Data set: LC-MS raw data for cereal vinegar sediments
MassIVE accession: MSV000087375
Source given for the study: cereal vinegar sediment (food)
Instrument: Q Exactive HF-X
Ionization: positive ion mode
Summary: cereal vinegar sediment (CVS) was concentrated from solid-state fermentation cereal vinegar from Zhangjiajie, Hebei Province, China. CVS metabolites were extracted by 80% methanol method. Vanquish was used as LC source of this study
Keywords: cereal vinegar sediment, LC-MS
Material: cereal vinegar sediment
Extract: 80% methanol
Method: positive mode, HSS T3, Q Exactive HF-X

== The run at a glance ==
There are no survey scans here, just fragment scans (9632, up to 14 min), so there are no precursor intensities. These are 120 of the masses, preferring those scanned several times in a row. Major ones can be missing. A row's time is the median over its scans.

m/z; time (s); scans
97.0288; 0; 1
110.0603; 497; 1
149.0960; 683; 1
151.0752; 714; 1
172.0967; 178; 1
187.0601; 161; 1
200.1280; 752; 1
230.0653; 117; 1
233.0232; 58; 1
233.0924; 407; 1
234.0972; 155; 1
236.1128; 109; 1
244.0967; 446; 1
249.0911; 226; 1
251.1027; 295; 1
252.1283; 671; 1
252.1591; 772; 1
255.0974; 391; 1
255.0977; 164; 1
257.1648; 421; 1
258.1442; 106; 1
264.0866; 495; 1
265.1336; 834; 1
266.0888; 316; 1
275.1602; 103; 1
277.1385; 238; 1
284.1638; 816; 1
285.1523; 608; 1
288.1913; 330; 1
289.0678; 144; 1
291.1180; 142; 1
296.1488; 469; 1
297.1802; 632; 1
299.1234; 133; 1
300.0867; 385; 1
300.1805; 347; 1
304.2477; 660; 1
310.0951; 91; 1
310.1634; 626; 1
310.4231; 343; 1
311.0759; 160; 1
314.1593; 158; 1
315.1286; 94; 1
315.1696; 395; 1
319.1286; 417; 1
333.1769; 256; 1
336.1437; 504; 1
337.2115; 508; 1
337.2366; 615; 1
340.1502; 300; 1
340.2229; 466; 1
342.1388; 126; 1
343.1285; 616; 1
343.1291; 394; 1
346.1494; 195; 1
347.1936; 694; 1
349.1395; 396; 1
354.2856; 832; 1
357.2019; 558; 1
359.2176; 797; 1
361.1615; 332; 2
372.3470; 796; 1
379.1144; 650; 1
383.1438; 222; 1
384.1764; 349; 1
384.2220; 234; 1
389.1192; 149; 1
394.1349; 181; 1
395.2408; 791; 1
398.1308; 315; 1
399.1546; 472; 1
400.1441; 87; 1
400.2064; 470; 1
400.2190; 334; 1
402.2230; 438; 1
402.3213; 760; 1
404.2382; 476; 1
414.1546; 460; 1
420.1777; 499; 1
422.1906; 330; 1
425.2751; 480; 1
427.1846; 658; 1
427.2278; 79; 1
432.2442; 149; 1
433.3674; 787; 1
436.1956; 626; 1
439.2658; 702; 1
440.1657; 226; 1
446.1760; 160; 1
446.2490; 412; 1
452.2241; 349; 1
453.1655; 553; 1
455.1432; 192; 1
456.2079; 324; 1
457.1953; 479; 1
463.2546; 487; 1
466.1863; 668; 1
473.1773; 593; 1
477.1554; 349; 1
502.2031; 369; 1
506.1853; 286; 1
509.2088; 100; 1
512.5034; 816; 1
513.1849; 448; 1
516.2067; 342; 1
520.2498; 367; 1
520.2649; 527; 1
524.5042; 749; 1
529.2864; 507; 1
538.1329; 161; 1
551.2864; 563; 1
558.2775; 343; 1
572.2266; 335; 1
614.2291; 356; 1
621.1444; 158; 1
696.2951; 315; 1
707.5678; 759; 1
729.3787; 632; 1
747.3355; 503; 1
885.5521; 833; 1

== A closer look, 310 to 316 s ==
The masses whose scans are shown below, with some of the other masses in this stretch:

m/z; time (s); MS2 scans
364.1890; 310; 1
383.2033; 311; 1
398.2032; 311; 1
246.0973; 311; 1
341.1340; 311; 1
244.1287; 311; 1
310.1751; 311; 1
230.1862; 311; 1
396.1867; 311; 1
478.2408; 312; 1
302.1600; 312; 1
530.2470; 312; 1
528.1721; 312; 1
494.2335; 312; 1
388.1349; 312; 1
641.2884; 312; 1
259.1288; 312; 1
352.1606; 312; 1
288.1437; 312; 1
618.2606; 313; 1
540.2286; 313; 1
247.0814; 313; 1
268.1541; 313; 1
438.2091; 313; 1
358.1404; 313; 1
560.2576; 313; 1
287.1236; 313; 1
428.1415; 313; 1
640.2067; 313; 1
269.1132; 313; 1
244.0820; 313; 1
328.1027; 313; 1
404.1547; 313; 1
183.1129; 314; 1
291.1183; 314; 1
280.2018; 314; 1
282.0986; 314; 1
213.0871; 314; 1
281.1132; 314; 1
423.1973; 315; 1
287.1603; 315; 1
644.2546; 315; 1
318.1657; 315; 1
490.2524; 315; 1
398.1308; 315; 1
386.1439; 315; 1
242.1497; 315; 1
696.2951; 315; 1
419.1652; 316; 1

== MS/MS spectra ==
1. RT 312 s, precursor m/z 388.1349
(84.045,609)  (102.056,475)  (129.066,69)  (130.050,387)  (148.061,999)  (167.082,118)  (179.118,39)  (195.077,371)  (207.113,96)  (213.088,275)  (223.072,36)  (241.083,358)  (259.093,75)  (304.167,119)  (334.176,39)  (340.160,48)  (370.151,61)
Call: Ion C15H22N3O9+, likely [M+H]+ of C15H21N3O9; structure open.
Peaks: 84.045 C4H6NO+; 102.056 C4H8NO2+; 129.066 C5H9N2O2+; 130.050 C5H8NO3+; 148.061 C5H10NO4+; 167.082 C8H11N2O2+; 195.077 C9H11N2O3+; 207.113 C11H15N2O2+; 213.088 C9H13N2O4+; 241.083 C10H13N2O5+; 259.093 C10H15N2O6+
Possible structures (probability): 0.15 O=C(O)CCC(NC(=O)C(CCC(=O)O)NC(=O)C1CCC(=O)N1)C(=O)O as [M+H]+ (in silico); 0.11 H-Glu-Glu-Glu-OH, NC(CCC(=O)O)C(=O)NC(CCC(=O)O)C(=O)NC(CCC(=O)O)C(=O)O as [M+H-H2O]+; 0.74 not listed

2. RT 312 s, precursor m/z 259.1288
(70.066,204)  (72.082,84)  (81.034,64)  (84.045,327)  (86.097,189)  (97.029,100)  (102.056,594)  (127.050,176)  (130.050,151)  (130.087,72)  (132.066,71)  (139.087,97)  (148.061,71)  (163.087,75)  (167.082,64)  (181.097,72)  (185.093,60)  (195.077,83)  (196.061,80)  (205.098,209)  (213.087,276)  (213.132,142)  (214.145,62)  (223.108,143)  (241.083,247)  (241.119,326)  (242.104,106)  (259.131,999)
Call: Ion formula probably C11H19N2O5+.
Peaks: 70.066 C4H8N+; 72.082 C4H10N+; 81.034 C5H5O+; 84.045 C4H6NO+; 86.097 C5H12N+; 97.029 C5H5O2+; 102.056 C4H8NO2+; 127.050 C5H7N2O2+; 130.050 C5H8NO3+; 130.087 C6H12NO2+; 132.066 C5H10NO3+; 139.087 C7H11N2O+; 148.061 C5H10NO4+; 163.087 C9H11N2O+; 167.082 C8H11N2O2+ (loss of C3H8O3); 181.097 C9H13N2O2+ (loss of C2H6O3); 185.093 C8H13N2O3+ (loss of C3H6O2); 195.077 C9H11N2O3+; 196.061 C9H10NO4+; 205.098 C11H13N2O2+ (loss of 3 H2O); 213.087 C9H13N2O4+ (loss of C2H6O); 223.108 C11H15N2O3+ (loss of 2 H2O); 241.119 C11H17N2O4+ (loss of H2O); 242.104 C11H16NO5+ (loss of NH3); 259.131 precursor

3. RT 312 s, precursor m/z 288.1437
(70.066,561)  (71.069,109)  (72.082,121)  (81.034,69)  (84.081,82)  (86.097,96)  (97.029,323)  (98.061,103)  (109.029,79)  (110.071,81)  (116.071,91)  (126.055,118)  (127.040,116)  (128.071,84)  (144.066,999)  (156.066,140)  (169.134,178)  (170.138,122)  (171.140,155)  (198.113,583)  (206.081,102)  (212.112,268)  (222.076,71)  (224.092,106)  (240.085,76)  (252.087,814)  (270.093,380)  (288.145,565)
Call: Ion formula probably C13H22NO6+. The call may need more than this one scan.
Peaks: 81.034 C5H5O+; 97.029 C5H5O2+; 109.029 C6H5O2+; 127.040 C6H7O3+; 156.066 C7H10NO3+; 198.113 C10H16NO3+ (loss of C3H6O3); 222.076 C11H12NO4+; 224.092 C11H14NO4+; 288.145 precursor

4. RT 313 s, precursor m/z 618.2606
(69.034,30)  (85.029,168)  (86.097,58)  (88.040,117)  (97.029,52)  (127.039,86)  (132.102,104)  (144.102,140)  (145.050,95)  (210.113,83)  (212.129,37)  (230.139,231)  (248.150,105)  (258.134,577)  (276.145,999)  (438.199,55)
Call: Ion C24H44NO17+, likely [M+H]+ of C24H43NO17; structure open.
Peaks: 85.029 C4H5O2+; 86.097 C5H12N+; 88.040 C3H6NO2+; 97.029 C5H5O2+; 127.039 C6H7O3+; 132.102 C6H14NO2+; 144.102 C7H14NO2+; 145.050 C6H9O4+; 210.113 C11H16NO3+; 230.139 C11H20NO4+; 248.150 C11H22NO5+; 258.134 C12H20NO5+; 276.145 C12H22NO6+; 438.199 C18H32NO11+

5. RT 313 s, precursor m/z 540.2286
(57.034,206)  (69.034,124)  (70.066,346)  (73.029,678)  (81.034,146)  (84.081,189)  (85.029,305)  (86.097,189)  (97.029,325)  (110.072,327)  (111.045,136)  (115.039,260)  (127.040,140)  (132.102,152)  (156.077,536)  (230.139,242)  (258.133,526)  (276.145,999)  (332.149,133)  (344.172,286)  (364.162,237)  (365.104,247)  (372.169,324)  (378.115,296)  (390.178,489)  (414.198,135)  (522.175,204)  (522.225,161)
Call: Fragments with one fitting formula: 156.077 C6H10N3O2+, 132.102 C6H14NO2+, 127.040 C6H7O3+, 115.039 C5H7O3+, 111.045 C6H7O2+, 110.072 C5H8N3+, 97.029 C5H5O2+, 86.097 C5H12N+, 85.029 C4H5O2+, 84.081 C5H10N+, 81.034 C5H5O+, 73.029 C3H5O2+, 69.034 C4H5O+, 57.034 C3H5O+. Possible markers: 110.072 (histidine immonium), 86.097 (leucine or isoleucine immonium), 84.081 (lysine or pipecolate immonium).

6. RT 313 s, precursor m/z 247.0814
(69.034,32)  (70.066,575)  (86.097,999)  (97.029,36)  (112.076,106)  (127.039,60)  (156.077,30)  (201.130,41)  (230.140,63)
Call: Fragments with one fitting formula: 127.039 C6H7O3+, 112.076 C6H10NO+, 70.066 C4H8N+. Possible markers: 70.066 (proline immonium).

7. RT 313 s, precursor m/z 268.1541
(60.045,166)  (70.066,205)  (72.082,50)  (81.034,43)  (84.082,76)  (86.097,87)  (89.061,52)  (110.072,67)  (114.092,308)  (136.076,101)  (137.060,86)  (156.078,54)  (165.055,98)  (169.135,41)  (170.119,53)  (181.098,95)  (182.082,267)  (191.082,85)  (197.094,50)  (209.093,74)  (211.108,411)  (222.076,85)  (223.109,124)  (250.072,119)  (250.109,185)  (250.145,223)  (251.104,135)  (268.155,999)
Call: Ion formula probably C14H22NO4+.
Peaks: 60.045 C2H6NO+; 70.066 C4H8N+; 72.082 C4H10N+; 81.034 C5H5O+; 84.082 C5H10N+; 86.097 C5H12N+; 114.092 C6H12NO+; 136.076 C8H10NO+; 137.060 C8H9O2+; 165.055 C9H9O3+; 170.119 C9H16NO2+ (loss of C5H6O2); 182.082 C9H12NO3+ (loss of C5H10O); 250.145 C14H20NO3+ (loss of H2O); 268.155 precursor

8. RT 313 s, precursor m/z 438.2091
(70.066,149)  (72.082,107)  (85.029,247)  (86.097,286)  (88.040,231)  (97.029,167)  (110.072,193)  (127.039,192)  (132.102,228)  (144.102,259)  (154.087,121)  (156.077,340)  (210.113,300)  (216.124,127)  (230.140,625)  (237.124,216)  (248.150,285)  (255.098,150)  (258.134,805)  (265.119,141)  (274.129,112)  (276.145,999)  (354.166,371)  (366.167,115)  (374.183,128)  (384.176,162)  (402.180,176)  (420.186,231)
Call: Fragments with one fitting formula: 156.077 C6H10N3O2+, 154.087 C8H12NO2+, 144.102 C7H14NO2+, 132.102 C6H14NO2+, 127.039 C6H7O3+, 110.072 C5H8N3+, 97.029 C5H5O2+, 88.040 C3H6NO2+, 86.097 C5H12N+, 85.029 C4H5O2+, 72.082 C4H10N+, 70.066 C4H8N+. Possible markers: 110.072 (histidine immonium), 86.097 (leucine or isoleucine immonium).

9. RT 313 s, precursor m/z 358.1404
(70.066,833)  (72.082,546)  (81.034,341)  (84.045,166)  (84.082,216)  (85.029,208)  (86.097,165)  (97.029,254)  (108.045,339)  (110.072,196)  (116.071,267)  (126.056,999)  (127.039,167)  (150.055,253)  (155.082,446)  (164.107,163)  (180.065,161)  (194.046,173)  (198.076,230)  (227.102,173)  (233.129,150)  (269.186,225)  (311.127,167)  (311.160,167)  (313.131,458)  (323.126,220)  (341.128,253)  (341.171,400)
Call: Fragments with one fitting formula: 155.082 C7H11N2O2+, 150.055 C8H8NO2+, 127.039 C6H7O3+, 126.056 C6H8NO2+, 116.071 C5H10NO2+, 110.072 C5H8N3+, 108.045 C6H6NO+, 97.029 C5H5O2+, 86.097 C5H12N+, 85.029 C4H5O2+, 84.082 C5H10N+, 84.045 C4H6NO+, 81.034 C5H5O+, 72.082 C4H10N+, 70.066 C4H8N+. Possible markers: 110.072 (histidine immonium), 86.097 (leucine or isoleucine immonium), 84.082 (lysine or pipecolate immonium).

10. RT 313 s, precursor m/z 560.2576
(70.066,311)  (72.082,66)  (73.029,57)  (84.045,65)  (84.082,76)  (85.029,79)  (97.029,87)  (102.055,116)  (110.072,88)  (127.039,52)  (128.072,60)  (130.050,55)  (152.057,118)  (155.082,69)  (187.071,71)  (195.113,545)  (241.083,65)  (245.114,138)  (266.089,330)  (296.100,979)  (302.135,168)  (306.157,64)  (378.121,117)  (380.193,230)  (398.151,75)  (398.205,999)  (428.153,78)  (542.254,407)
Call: Fragments with one fitting formula: 155.082 C7H11N2O2+, 130.050 C5H8NO3+, 128.072 C6H10NO2+, 127.039 C6H7O3+, 110.072 C5H8N3+, 102.055 C4H8NO2+, 97.029 C5H5O2+, 85.029 C4H5O2+, 84.082 C5H10N+, 84.045 C4H6NO+, 72.082 C4H10N+.

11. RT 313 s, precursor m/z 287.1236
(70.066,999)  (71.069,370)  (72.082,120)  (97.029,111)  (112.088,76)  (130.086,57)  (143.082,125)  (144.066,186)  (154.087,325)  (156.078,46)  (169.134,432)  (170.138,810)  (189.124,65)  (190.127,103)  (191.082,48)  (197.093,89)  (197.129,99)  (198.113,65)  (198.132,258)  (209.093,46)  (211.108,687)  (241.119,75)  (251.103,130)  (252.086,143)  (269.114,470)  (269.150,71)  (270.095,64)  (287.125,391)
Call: Composition C12H19N2O6+; not identified further. A better scan would help confirm this.
Peaks: 70.066 C4H8N+; 72.082 C4H10N+; 97.029 C5H5O2+; 130.086 C6H12NO2+; 143.082 C6H11N2O2+; 144.066 C6H10NO3+; 154.087 C8H12NO2+; 169.134 C9H17N2O+; 189.124 C8H17N2O3+ (loss of C4H2O3); 191.082 C10H11N2O2+; 197.093 C9H13N2O3+ (loss of C3H6O3); 197.129 C10H17N2O2+ (loss of C2H2O4); 198.113 C10H16NO3+ (loss of C2H3NO3); 209.093 C10H13N2O3+ (loss of C2H6O3); 211.108 C10H15N2O3+ (loss of C2H4O3); 241.119 C11H17N2O4+ (loss of CH2O2); 251.103 C12H15N2O4+ (loss of 2 H2O); 269.114 C12H17N2O5+ (loss of H2O); 287.125 precursor

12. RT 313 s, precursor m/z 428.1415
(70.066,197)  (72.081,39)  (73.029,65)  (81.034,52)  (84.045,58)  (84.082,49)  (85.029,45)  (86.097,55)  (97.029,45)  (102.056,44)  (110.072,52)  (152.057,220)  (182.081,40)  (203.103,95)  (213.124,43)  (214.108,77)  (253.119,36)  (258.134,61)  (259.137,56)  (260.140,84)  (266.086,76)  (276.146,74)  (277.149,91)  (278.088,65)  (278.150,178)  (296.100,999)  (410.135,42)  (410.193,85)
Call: Ion C16H22N5O9+, likely [M+H]+ of C16H21N5O9; structure open.
Peaks: 70.066 C4H8N+; 73.029 C3H5O2+; 81.034 C5H5O+; 84.045 C4H6NO+; 84.082 C5H10N+; 85.029 C4H5O2+; 86.097 C5H12N+; 97.029 C5H5O2+; 102.056 C4H8NO2+; 110.072 C5H8N3+; 152.057 C5H6N5O+; 203.103 C8H15N2O4+; 213.124 C10H17N2O3+; 214.108 C10H16NO4+; 258.134 C12H20NO5+; 278.088 C10H16NO8+; 296.100 C11H14N5O5+

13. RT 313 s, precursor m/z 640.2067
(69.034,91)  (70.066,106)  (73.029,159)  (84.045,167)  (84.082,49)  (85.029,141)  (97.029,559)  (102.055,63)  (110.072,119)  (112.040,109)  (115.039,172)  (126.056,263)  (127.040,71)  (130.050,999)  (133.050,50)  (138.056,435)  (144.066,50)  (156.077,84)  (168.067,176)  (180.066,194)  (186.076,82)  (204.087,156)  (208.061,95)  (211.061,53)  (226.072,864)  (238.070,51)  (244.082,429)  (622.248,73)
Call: Fragments with one fitting formula: 168.067 C8H10NO3+, 156.077 C6H10N3O2+, 144.066 C6H10NO3+, 138.056 C7H8NO2+, 133.050 C5H9O4+, 130.050 C5H8NO3+, 127.040 C6H7O3+, 126.056 C6H8NO2+, 115.039 C5H7O3+, 112.040 C5H6NO2+, 110.072 C5H8N3+, 102.055 C4H8NO2+, 97.029 C5H5O2+, 85.029 C4H5O2+, 84.045 C4H6NO+, 73.029 C3H5O2+, 70.066 C4H8N+, 69.034 C4H5O+. Possible markers: 84.045 (glutamate or glutamine fragment).

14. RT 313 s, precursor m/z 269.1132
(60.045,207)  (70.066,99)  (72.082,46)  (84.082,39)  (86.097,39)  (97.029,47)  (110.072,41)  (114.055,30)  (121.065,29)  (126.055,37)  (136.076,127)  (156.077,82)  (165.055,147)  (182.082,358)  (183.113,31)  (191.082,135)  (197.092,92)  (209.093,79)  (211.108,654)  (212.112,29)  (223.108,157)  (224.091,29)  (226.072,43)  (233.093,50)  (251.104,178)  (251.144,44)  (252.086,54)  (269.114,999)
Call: Likely Ser-Tyr, NC(CO)C(=O)NC(Cc1ccc(O)cc1)C(=O)O or a close isomer (C12H16N2O5, [M+H]+). Likely class: Carboxylic acids and derivatives.
Peaks: 60.045 C2H6NO+; 70.066 C4H8N+; 72.082 C4H10N+; 84.082 C5H10N+; 86.097 C5H12N+; 97.029 C5H5O2+; 114.055 C5H8NO2+; 121.065 C8H9O+; 126.055 C6H8NO2+; 136.076 C8H10NO+; 165.055 C9H9O3+; 182.082 C9H12NO3+ (loss of C3H5NO2); 183.113 C9H15N2O2+ (loss of C3H2O3); 191.082 C10H11N2O2+ (loss of C2H6O3); 197.092 C9H13N2O3+ (loss of C3H4O2); 209.093 C10H13N2O3+ (loss of C2H4O2); 211.108 C10H15N2O3+ (loss of C2H2O2); 223.108 C11H15N2O3+ (loss of CH2O2); 226.072 C10H12NO5+ (loss of C2H5N); 233.093 C12H13N2O3+ (loss of 2 H2O); 251.104 C12H15N2O4+ (loss of H2O); 269.114 precursor

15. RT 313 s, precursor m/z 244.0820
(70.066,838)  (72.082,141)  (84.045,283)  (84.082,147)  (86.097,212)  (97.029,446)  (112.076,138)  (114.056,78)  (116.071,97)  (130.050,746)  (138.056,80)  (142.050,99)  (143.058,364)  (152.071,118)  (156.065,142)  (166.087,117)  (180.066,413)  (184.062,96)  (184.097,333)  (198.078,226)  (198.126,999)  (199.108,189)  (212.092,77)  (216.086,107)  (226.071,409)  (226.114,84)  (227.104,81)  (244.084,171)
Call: Ion C10H14NO6+, likely [M+H]+ of C10H13NO6; structure open. Likely class: Carboxylic acids and derivatives.
Peaks: 70.066 C4H8N+; 72.082 C4H10N+; 84.045 C4H6NO+; 84.082 C5H10N+; 97.029 C5H5O2+; 112.076 C6H10NO+; 114.056 C5H8NO2+; 116.071 C5H10NO2+; 130.050 C5H8NO3+; 138.056 C7H8NO2+; 142.050 C6H8NO3+; 152.071 C8H10NO2+ (loss of C2H4O4); 156.065 C7H10NO3+ (loss of C3H4O3); 166.087 C9H12NO2+ (loss of CH2O4); 180.066 C9H10NO3+ (loss of CH2O2 + H2O); 184.062 C8H10NO4+ (loss of C2H4O2); 198.078 C9H12NO4+ (loss of CH2O2); 244.084 precursor

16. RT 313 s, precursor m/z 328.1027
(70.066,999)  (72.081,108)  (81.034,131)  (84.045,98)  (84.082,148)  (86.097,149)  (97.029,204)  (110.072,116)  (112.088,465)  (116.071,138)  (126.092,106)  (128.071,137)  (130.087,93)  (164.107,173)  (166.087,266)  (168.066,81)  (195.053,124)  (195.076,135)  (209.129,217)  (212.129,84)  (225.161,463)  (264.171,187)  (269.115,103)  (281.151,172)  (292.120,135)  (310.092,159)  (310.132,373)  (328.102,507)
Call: Fragments with one fitting formula: 164.107 C10H14NO+, 130.087 C6H12NO2+, 128.071 C6H10NO2+, 126.092 C7H12NO+, 116.071 C5H10NO2+, 112.088 C5H10N3+, 110.072 C5H8N3+, 97.029 C5H5O2+, 86.097 C5H12N+, 84.082 C5H10N+, 84.045 C4H6NO+, 81.034 C5H5O+, 72.081 C4H10N+, 70.066 C4H8N+. Possible markers: 70.066 (proline immonium).

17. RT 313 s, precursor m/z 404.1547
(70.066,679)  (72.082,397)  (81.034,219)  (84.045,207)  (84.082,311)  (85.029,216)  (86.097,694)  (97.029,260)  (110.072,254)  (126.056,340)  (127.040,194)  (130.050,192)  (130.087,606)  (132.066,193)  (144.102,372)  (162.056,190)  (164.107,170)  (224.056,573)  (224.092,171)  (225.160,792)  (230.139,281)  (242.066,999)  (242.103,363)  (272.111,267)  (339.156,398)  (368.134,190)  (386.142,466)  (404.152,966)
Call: Losses from the precursor: C6H10O5 to 242.103, C6H12O6 to 224.092. Fragments with one fitting formula: 144.102 C7H14NO2+, 132.066 C5H10NO3+, 130.087 C6H12NO2+, 130.050 C5H8NO3+, 127.040 C6H7O3+, 126.056 C6H8NO2+, 110.072 C5H8N3+, 97.029 C5H5O2+, 86.097 C5H12N+, 85.029 C4H5O2+, 84.082 C5H10N+, 84.045 C4H6NO+, 81.034 C5H5O+. Possible markers: 110.072 (histidine immonium), 86.097 (leucine or isoleucine immonium), 84.082 (lysine or pipecolate immonium).

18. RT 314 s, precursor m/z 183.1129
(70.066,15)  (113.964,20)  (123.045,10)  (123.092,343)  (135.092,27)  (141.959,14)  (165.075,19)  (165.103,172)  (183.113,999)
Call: Composition C9H15N2O2+; not identified further.
Peaks: 70.066 C4H8N+; 123.092 C7H11N2+ (loss of C2H4O2); 135.092 C8H11N2+ (loss of CH4O2); 165.103 C9H13N2O+ (loss of H2O); 183.113 precursor

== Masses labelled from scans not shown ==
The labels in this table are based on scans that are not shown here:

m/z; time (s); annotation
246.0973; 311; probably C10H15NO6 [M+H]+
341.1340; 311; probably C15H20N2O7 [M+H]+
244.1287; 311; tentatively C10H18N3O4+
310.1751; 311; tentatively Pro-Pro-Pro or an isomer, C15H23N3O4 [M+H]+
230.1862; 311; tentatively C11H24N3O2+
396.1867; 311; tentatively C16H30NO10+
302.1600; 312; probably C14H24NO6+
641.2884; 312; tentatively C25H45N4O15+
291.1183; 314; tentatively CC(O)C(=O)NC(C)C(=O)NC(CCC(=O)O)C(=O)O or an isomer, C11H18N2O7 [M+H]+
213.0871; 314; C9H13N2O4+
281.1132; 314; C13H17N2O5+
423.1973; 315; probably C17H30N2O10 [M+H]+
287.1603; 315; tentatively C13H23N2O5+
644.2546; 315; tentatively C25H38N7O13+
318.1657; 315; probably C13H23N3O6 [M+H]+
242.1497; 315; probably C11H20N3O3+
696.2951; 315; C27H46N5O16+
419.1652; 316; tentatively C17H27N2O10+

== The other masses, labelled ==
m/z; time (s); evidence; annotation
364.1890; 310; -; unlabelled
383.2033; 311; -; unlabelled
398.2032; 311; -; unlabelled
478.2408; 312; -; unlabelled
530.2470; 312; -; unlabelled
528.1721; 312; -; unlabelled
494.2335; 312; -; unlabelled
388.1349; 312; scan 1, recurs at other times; probably C15H21N3O9 [M+H]+ (perhaps background, or a peak's tail)
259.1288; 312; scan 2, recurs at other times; tentatively C11H19N2O5+ (perhaps background, or a peak's tail)
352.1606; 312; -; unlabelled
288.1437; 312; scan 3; tentatively C13H22NO6+
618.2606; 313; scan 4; probably C24H43NO17 [M+H]+
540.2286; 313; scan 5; unlabelled
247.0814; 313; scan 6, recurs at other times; unlabelled (perhaps background, or a peak's tail)
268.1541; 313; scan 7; tentatively C14H22NO4+
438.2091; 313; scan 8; unlabelled
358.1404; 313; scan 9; unlabelled
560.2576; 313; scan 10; unlabelled
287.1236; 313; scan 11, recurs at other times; probably C12H19N2O6+ (perhaps background, or a peak's tail)
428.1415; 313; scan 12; probably C16H21N5O9 [M+H]+
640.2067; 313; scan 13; unlabelled
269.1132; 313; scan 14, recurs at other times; likely Ser-Tyr or an isomer, C12H16N2O5 [M+H]+ (perhaps background, or a peak's tail)
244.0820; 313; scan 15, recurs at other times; probably C10H13NO6 [M+H]+ (perhaps background, or a peak's tail)
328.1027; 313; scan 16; unlabelled
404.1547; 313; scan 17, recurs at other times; unlabelled (perhaps background, or a peak's tail)
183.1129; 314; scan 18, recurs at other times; C9H15N2O2+ (perhaps background, or a peak's tail)
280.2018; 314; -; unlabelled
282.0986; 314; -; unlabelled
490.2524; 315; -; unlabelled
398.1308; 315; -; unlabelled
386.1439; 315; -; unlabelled